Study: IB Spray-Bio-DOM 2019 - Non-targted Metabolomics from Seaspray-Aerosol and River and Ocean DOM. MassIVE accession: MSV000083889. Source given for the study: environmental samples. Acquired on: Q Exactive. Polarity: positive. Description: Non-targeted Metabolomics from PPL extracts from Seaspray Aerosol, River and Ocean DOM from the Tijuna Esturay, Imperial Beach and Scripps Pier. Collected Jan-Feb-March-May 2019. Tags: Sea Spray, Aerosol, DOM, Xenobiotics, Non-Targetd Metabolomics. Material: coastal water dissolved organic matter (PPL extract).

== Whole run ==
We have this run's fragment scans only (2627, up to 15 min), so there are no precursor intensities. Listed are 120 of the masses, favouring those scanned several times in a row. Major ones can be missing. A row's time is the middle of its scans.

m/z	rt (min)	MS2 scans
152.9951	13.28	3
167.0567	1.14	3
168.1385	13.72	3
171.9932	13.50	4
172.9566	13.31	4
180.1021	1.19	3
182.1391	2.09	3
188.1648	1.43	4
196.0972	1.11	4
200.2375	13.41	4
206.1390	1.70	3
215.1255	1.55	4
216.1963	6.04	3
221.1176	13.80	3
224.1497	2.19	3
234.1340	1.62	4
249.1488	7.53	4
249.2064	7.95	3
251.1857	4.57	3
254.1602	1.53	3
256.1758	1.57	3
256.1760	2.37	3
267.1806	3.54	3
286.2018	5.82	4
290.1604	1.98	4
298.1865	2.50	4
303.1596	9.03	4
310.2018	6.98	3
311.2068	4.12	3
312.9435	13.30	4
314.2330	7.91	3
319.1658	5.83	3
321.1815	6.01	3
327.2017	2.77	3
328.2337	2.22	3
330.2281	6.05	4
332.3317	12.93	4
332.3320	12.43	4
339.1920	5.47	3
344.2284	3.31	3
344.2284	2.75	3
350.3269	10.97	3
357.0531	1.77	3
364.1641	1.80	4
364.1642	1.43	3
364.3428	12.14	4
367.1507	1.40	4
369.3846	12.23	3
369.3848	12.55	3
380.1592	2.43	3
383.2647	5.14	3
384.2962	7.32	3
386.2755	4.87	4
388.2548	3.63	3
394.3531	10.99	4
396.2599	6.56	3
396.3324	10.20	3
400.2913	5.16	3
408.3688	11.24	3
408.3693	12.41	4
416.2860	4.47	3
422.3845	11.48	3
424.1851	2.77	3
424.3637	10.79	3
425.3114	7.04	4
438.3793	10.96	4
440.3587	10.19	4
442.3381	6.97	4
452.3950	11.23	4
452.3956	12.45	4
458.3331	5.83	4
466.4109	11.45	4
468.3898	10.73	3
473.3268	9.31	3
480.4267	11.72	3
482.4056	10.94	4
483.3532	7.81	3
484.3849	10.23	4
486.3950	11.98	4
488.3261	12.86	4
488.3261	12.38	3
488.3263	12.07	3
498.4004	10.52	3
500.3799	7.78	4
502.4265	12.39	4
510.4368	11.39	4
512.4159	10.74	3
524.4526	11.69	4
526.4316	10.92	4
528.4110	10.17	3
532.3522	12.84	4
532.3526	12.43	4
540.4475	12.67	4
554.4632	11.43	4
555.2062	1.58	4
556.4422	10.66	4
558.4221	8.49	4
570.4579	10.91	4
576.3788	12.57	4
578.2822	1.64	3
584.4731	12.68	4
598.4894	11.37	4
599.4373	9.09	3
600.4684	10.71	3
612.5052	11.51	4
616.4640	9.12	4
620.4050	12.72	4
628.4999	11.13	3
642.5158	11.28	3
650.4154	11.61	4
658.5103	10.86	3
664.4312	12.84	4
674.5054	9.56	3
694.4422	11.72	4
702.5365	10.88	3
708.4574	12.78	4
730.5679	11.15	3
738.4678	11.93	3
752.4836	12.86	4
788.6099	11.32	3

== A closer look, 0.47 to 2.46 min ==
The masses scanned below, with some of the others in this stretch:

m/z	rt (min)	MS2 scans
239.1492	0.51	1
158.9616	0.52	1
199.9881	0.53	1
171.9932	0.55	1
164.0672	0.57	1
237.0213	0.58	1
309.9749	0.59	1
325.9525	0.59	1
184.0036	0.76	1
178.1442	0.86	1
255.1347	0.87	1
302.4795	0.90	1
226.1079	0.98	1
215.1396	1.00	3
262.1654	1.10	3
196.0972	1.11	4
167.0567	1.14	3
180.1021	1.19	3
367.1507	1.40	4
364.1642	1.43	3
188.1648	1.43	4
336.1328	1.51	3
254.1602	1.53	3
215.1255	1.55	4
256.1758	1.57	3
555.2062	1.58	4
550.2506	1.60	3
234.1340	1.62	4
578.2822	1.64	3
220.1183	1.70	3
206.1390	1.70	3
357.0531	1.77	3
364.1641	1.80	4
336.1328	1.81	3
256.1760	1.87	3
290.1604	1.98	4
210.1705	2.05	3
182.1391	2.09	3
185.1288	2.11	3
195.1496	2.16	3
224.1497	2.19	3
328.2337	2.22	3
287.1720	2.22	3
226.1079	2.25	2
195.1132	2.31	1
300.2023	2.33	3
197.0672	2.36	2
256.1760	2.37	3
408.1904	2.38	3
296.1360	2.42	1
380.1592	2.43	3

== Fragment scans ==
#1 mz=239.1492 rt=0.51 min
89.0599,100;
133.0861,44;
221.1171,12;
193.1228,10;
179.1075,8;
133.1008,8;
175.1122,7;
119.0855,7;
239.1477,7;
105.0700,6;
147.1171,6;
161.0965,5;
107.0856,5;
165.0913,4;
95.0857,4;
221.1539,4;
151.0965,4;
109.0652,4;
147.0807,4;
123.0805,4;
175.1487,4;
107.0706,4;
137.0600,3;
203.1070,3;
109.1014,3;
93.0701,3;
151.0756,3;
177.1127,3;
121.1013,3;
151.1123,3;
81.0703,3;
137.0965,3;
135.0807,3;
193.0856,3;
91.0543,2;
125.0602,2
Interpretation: [M+H]+ of C10H22O6; a weak lead is pentaethylene glycol, OCCOCCOCCOCCOCCO or something close to it. A better scan would help confirm this. (p = 0.60).
Possible structures for C10H22O6 [M+H]+ (probability): pentaethylene glycol, OCCOCCOCCOCCOCCO, p=0.38; other, p=0.62
Peaks: 239.1477 C10H23O6+ (precursor); 151.0965 C6H15O4+ loss of C4H8O2; 119.0855 C9H11+; 109.0652 C7H9O+; 107.0856 C8H11+; 105.0700 C8H9+; 95.0857 C7H11+; 89.0599 C4H9O2+

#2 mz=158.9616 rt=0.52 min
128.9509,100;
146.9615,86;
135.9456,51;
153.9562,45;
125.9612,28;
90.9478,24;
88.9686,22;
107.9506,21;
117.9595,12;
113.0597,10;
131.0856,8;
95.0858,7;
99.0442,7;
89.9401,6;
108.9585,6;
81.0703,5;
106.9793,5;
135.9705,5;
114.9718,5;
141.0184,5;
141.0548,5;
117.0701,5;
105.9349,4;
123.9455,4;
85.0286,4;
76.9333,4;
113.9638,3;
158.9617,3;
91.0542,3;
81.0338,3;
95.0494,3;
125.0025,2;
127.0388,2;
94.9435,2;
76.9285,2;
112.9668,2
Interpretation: Likely salt cluster ion. (p = 0.80)

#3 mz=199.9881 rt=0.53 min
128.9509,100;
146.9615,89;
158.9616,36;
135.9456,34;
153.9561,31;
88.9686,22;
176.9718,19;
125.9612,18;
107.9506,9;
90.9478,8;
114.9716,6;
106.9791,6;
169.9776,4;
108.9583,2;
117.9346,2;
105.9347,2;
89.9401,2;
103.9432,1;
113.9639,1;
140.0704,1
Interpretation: Likely inorganic or metal-containing ion. (p = 0.80)

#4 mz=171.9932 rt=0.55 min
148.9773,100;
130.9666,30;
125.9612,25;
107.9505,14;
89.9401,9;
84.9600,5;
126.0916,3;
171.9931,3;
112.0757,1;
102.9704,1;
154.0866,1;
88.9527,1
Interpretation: Likely inorganic or metal-containing ion. (p = 0.80)

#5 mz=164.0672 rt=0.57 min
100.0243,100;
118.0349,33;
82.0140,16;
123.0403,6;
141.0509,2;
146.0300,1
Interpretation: Probably not a sample metabolite as such: magnesium adduct ion, MgC6H10N3O+. (p = 0.56)

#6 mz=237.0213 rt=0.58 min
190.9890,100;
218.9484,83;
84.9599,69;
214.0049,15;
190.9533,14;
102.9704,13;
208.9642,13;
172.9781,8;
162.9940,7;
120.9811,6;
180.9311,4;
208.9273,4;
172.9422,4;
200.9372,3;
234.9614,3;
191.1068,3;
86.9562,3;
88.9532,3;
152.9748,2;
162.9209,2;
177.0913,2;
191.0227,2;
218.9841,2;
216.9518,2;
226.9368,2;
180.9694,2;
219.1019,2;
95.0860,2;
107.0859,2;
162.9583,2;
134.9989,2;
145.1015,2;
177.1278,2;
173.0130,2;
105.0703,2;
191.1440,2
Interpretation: Likely inorganic or metal-containing ion. A better scan would help confirm this. (p = 0.78)

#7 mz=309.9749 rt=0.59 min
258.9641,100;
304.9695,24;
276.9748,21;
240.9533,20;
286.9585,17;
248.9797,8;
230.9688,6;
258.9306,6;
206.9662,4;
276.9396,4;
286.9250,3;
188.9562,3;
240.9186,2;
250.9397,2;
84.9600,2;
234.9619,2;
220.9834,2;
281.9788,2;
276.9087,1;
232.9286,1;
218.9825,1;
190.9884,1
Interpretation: Likely inorganic or metal-containing ion. (p = 0.80)

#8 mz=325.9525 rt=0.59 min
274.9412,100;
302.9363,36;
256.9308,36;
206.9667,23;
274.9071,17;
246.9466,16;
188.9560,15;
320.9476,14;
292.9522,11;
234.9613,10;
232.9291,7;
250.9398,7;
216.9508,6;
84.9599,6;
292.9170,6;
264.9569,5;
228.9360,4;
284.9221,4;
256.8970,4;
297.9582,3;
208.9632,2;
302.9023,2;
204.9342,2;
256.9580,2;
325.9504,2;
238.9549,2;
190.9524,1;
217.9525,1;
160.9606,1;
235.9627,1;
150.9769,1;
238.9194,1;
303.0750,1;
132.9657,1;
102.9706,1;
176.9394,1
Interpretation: Likely inorganic or metal-containing ion. (p = 0.80)

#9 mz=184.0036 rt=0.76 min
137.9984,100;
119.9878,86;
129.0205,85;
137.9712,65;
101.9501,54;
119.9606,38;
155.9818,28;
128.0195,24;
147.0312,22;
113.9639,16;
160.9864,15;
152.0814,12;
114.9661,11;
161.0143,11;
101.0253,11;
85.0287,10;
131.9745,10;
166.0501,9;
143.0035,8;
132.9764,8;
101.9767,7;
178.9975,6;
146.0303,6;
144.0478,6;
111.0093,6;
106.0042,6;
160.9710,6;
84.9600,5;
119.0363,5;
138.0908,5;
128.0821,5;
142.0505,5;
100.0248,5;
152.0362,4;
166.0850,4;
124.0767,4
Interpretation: Neutral losses: CH2O2 to 137.9984, CH2O2 + H2O to 119.9878. Formula: undetermined. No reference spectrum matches.

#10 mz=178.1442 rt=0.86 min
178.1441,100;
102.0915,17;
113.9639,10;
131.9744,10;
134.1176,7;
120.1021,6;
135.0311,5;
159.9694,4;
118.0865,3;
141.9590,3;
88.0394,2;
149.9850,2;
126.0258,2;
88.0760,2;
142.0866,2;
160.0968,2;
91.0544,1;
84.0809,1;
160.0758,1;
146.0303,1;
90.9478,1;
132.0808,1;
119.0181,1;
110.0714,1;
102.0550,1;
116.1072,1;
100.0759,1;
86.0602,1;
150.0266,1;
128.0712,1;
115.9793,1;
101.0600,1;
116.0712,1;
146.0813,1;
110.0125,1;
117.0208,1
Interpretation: Tentative composition C8H20NO3+.

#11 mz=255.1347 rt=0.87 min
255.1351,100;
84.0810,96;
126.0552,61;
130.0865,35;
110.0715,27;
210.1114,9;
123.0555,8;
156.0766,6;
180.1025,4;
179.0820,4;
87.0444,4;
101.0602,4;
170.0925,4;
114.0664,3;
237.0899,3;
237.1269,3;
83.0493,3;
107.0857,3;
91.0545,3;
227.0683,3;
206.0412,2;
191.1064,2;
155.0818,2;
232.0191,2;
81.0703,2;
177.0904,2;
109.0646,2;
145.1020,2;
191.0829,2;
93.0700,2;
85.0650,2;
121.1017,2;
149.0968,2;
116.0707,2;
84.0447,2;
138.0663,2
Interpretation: C12H19N2O4+; most likely C12H18N2O4 as [M+H]+. No structure assigned. (p = 0.84). Likely class: Carboxylic acids and derivatives.
Possible structures (probability): Pyridosine, Cc1cc(=O)c(O)cn1CCCCC(N)C(=O)O as [M+H]+, p=0.24; NC(CCCC[n+]1cc(O)cc(CO)c1)C(=O)O as [M]+, p=0.06; Cc1c(O)c(=O)ccn1CCCCC(N)C(=O)O as [M+H]+, p=0.05; other, p=0.65
Peaks: 255.1351 C12H19N2O4+ (precursor); 180.1025 C10H14NO2+ loss of C2H5NO2; 179.0820 C9H11N2O2+ loss of C3H8O2; 130.0865 C6H12NO2+; 126.0552 C6H8NO2+; 123.0555 C6H7N2O+; 84.0810 C5H10N+

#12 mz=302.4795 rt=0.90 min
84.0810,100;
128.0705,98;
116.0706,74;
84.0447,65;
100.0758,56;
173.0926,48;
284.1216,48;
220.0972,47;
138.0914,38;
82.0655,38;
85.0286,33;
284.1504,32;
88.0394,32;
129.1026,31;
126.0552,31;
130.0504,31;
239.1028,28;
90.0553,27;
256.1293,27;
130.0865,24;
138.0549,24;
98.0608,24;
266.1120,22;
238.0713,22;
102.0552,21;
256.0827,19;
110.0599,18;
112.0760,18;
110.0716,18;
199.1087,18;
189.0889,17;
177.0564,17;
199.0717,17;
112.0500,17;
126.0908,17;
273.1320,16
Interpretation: Fragments with one fitting formula: 102.0552 C4H8NO2+, 100.0758 C5H10NO+, 90.0553 C3H8NO2+, 88.0394 C3H6NO2+, 85.0286 C4H5O2+, 84.0810 C5H10N+, 84.0447 C4H6NO+, 82.0655 C5H8N+. Commonly read as 84.0810 (lysine or pipecolate immonium), 84.0447 (glutamate or glutamine fragment), though other structures fit. Formula: undetermined. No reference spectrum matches.

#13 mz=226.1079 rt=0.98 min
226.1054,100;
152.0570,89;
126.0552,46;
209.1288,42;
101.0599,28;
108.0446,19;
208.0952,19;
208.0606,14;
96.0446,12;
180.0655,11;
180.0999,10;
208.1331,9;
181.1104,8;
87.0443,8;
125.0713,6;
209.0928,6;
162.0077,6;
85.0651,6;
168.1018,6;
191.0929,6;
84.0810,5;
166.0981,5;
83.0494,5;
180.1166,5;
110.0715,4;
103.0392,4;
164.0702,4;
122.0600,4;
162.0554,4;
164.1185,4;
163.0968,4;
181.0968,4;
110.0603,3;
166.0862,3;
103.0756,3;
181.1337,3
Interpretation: Neutral losses: C2H6O to 180.0655. Fragments with one fitting formula: 166.0981 C8H12N3O+, 126.0552 C6H8NO2+, 108.0446 C6H6NO+, 101.0599 C5H9O2+, 96.0446 C5H6NO+, 87.0443 C4H7O2+, 85.0651 C5H9O+, 84.0810 C5H10N+, 83.0494 C5H7O+. Formula: undetermined. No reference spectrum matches.

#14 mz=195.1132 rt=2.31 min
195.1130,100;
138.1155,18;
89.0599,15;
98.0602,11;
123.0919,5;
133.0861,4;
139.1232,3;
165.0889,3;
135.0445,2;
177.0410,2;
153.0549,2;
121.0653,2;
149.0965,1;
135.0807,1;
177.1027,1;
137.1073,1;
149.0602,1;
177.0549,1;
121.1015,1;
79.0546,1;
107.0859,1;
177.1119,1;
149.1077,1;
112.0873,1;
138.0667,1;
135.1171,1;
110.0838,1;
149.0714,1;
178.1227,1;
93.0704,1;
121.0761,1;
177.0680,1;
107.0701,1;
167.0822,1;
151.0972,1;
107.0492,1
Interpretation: Composition C10H15N2O2+; not identified further. (p = 0.99).
Peaks: 195.1130 C10H15N2O2+ (precursor); 177.1027 C10H13N2O+ loss of H2O; 167.0822 C8H11N2O2+ loss of C2H4; 149.1077 C9H13N2+ loss of CH2O2; 149.0714 C8H9N2O+ loss of C2H6O; 149.0602 C9H9O2+ loss of CH6N2; 139.1232 C8H15N2+ loss of C2O2; 137.1073 C8H13N2+ loss of C2H2O2; 135.0807 C9H11O+ loss of CH4N2O; 135.0445 C8H7O2+ loss of C2H8N2; 123.0919 C7H11N2+ loss of C3H4O2; 121.1015 C9H13+ loss of CH2N2O2; 121.0761 C7H9N2+ loss of C3H6O2; 121.0653 C8H9O+ loss of C2H6N2O; 107.0859 C8H11+ loss of C2H4N2O2; 98.0602 C5H8NO+ loss of C5H7NO; 93.0704 C7H9+; 79.0546 C6H7+

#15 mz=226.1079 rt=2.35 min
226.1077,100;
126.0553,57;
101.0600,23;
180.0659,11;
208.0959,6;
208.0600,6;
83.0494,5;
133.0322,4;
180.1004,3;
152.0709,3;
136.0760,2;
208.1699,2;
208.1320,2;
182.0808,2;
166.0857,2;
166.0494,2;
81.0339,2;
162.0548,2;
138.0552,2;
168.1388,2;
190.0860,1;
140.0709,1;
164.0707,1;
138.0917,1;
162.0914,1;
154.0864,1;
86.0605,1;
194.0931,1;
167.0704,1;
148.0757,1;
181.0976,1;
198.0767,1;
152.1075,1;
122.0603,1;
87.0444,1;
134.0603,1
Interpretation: C11H16NO4+; most likely C11H15NO4 as [M+H]+. No structure assigned. (p = 0.91).
Possible structures for C11H15NO4 [M+H]+ (probability): 5-(3-hydroxy-2-methyl-4-oxo-1-pyridinyl)pentanoic acid, Cc1c(O)c(=O)ccn1CCCCC(=O)O, p=0.04; Cc1cc(O)cc(=O)n1CCCCC(=O)O (in silico), p=0.04; 4-(3,4-dimethyl-2,5-dioxopyrrol-1-yl)pentanoic acid, CC1=C(C)C(=O)N(C(C)CCC(=O)O)C1=O, p=0.03; other, p=0.89
Peaks: 226.1077 C11H16NO4+ (precursor); 182.0808 C9H12NO3+ loss of C2H4O; 180.0659 C9H10NO3+ loss of C2H6O; 152.0709 C8H10NO2+ loss of C3H6O2; 136.0760 C8H10NO+ loss of C3H6O3; 126.0553 C6H8NO2+; 101.0600 C5H9O2+; 83.0494 C5H7O+

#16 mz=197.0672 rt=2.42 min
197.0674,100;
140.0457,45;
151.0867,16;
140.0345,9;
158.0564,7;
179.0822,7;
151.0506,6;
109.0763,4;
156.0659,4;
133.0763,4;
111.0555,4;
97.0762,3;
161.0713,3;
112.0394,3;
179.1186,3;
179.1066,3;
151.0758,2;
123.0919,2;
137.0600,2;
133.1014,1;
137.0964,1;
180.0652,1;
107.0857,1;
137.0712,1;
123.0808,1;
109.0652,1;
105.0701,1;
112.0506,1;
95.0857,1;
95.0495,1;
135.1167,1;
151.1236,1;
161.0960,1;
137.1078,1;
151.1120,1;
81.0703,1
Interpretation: C7H9N4O3+; most likely C7H8N4O3 as [M+H]+. No structure assigned. (p = 0.96).
Possible structures for C7H8N4O3 [M+H]+ (probability): 1,7-dimethyluric acid, Cn1c(=O)[nH]c2[nH]c(=O)n(C)c2c1=O, p=0.16; other, p=0.84
Peaks: 197.0674 C7H9N4O3+ (precursor); 158.0564 C5H8N3O3+ loss of C2HN; 140.0457 C5H6N3O2+ loss of C2H3NO; 140.0345 C6H6NO3+ loss of CH3N3; 112.0394 C5H6NO2+ loss of C2H3N3O; 111.0555 C5H7N2O+ loss of C2H2N2O2; 109.0763 C6H9N2+ loss of CN2O3; 97.0762 C5H9N2+ loss of C2N2O3

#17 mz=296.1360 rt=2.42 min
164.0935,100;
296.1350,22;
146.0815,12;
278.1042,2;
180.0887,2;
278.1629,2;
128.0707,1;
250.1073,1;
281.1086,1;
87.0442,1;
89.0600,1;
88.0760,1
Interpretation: C12H18N5O4+; most likely C12H17N5O4 as [M+H]+. No structure assigned. (p = 0.97). Likely class: Purine nucleosides.
Possible structures for C12H17N5O4 [M+H]+ (probability): N6,N6-Dimethyladenosine, CN(C)c1ncnc2c1ncn2C1OC(CO)C(O)C1O, p=0.11; n6-ethyladenosine, CCNc1ncnc2c1ncn2C1OC(CO)C(O)C1O, p=0.07; other, p=0.82
Peaks: 296.1350 C12H18N5O4+ (precursor); 164.0935 C7H10N5+; 146.0815 C6H12NO3+

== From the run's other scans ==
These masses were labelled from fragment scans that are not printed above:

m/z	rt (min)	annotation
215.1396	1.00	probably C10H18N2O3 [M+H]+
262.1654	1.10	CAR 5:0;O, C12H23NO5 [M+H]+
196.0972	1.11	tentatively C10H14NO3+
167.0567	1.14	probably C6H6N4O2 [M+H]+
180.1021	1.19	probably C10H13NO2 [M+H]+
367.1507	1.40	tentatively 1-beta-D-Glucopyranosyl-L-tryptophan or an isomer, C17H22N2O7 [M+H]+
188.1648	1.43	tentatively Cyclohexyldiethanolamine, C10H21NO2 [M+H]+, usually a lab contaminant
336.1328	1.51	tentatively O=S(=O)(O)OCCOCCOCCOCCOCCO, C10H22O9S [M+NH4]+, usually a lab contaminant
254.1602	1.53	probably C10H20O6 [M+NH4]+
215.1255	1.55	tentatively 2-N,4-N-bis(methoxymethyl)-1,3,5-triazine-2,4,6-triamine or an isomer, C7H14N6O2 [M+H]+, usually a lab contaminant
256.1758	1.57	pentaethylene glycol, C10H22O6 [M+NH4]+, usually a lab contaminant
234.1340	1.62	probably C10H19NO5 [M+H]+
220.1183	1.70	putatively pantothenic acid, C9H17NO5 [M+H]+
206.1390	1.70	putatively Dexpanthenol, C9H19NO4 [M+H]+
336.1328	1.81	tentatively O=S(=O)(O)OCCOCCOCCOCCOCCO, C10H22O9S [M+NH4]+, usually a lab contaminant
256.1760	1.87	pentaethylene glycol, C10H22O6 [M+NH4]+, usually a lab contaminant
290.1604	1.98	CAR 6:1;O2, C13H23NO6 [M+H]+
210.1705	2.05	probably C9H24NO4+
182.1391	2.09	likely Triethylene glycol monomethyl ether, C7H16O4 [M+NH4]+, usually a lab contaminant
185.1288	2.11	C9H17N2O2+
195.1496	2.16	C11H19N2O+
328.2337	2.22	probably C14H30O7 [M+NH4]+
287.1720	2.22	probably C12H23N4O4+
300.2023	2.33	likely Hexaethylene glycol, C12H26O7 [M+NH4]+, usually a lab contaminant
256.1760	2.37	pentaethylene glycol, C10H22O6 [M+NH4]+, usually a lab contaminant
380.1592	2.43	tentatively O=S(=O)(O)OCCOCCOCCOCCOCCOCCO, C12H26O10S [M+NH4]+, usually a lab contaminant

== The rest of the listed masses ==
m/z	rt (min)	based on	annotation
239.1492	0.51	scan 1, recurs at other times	tentatively pentaethylene glycol or an isomer, C10H22O6 [M+H]+, usually a lab contaminant (perhaps background, or a peak's tail)
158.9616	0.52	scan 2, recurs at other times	probably a salt cluster ion (perhaps background, or a peak's tail)
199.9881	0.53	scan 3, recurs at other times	probably an inorganic or metal-containing ion (perhaps background, or a peak's tail)
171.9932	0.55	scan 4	probably an inorganic or metal-containing ion
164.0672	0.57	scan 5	probably a magnesium adduct ion
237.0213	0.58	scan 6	probably an inorganic or metal-containing ion
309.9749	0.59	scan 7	probably an inorganic or metal-containing ion
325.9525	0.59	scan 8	probably an inorganic or metal-containing ion
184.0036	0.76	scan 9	unlabelled
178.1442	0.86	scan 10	tentatively C8H20NO3+
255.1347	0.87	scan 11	probably C12H18N2O4 [M+H]+
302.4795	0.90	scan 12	unlabelled
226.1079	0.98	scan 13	unlabelled
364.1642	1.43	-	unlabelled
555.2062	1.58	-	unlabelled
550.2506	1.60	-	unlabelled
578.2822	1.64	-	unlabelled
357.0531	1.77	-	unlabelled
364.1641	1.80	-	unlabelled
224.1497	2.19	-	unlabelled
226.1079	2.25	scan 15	probably C11H15NO4 [M+H]+
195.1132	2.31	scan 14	C10H15N2O2+
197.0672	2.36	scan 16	probably C7H8N4O3 [M+H]+
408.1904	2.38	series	probably an ethoxylated polymer, one of a series with steps of C2H4O
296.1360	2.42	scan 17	probably C12H17N5O4 [M+H]+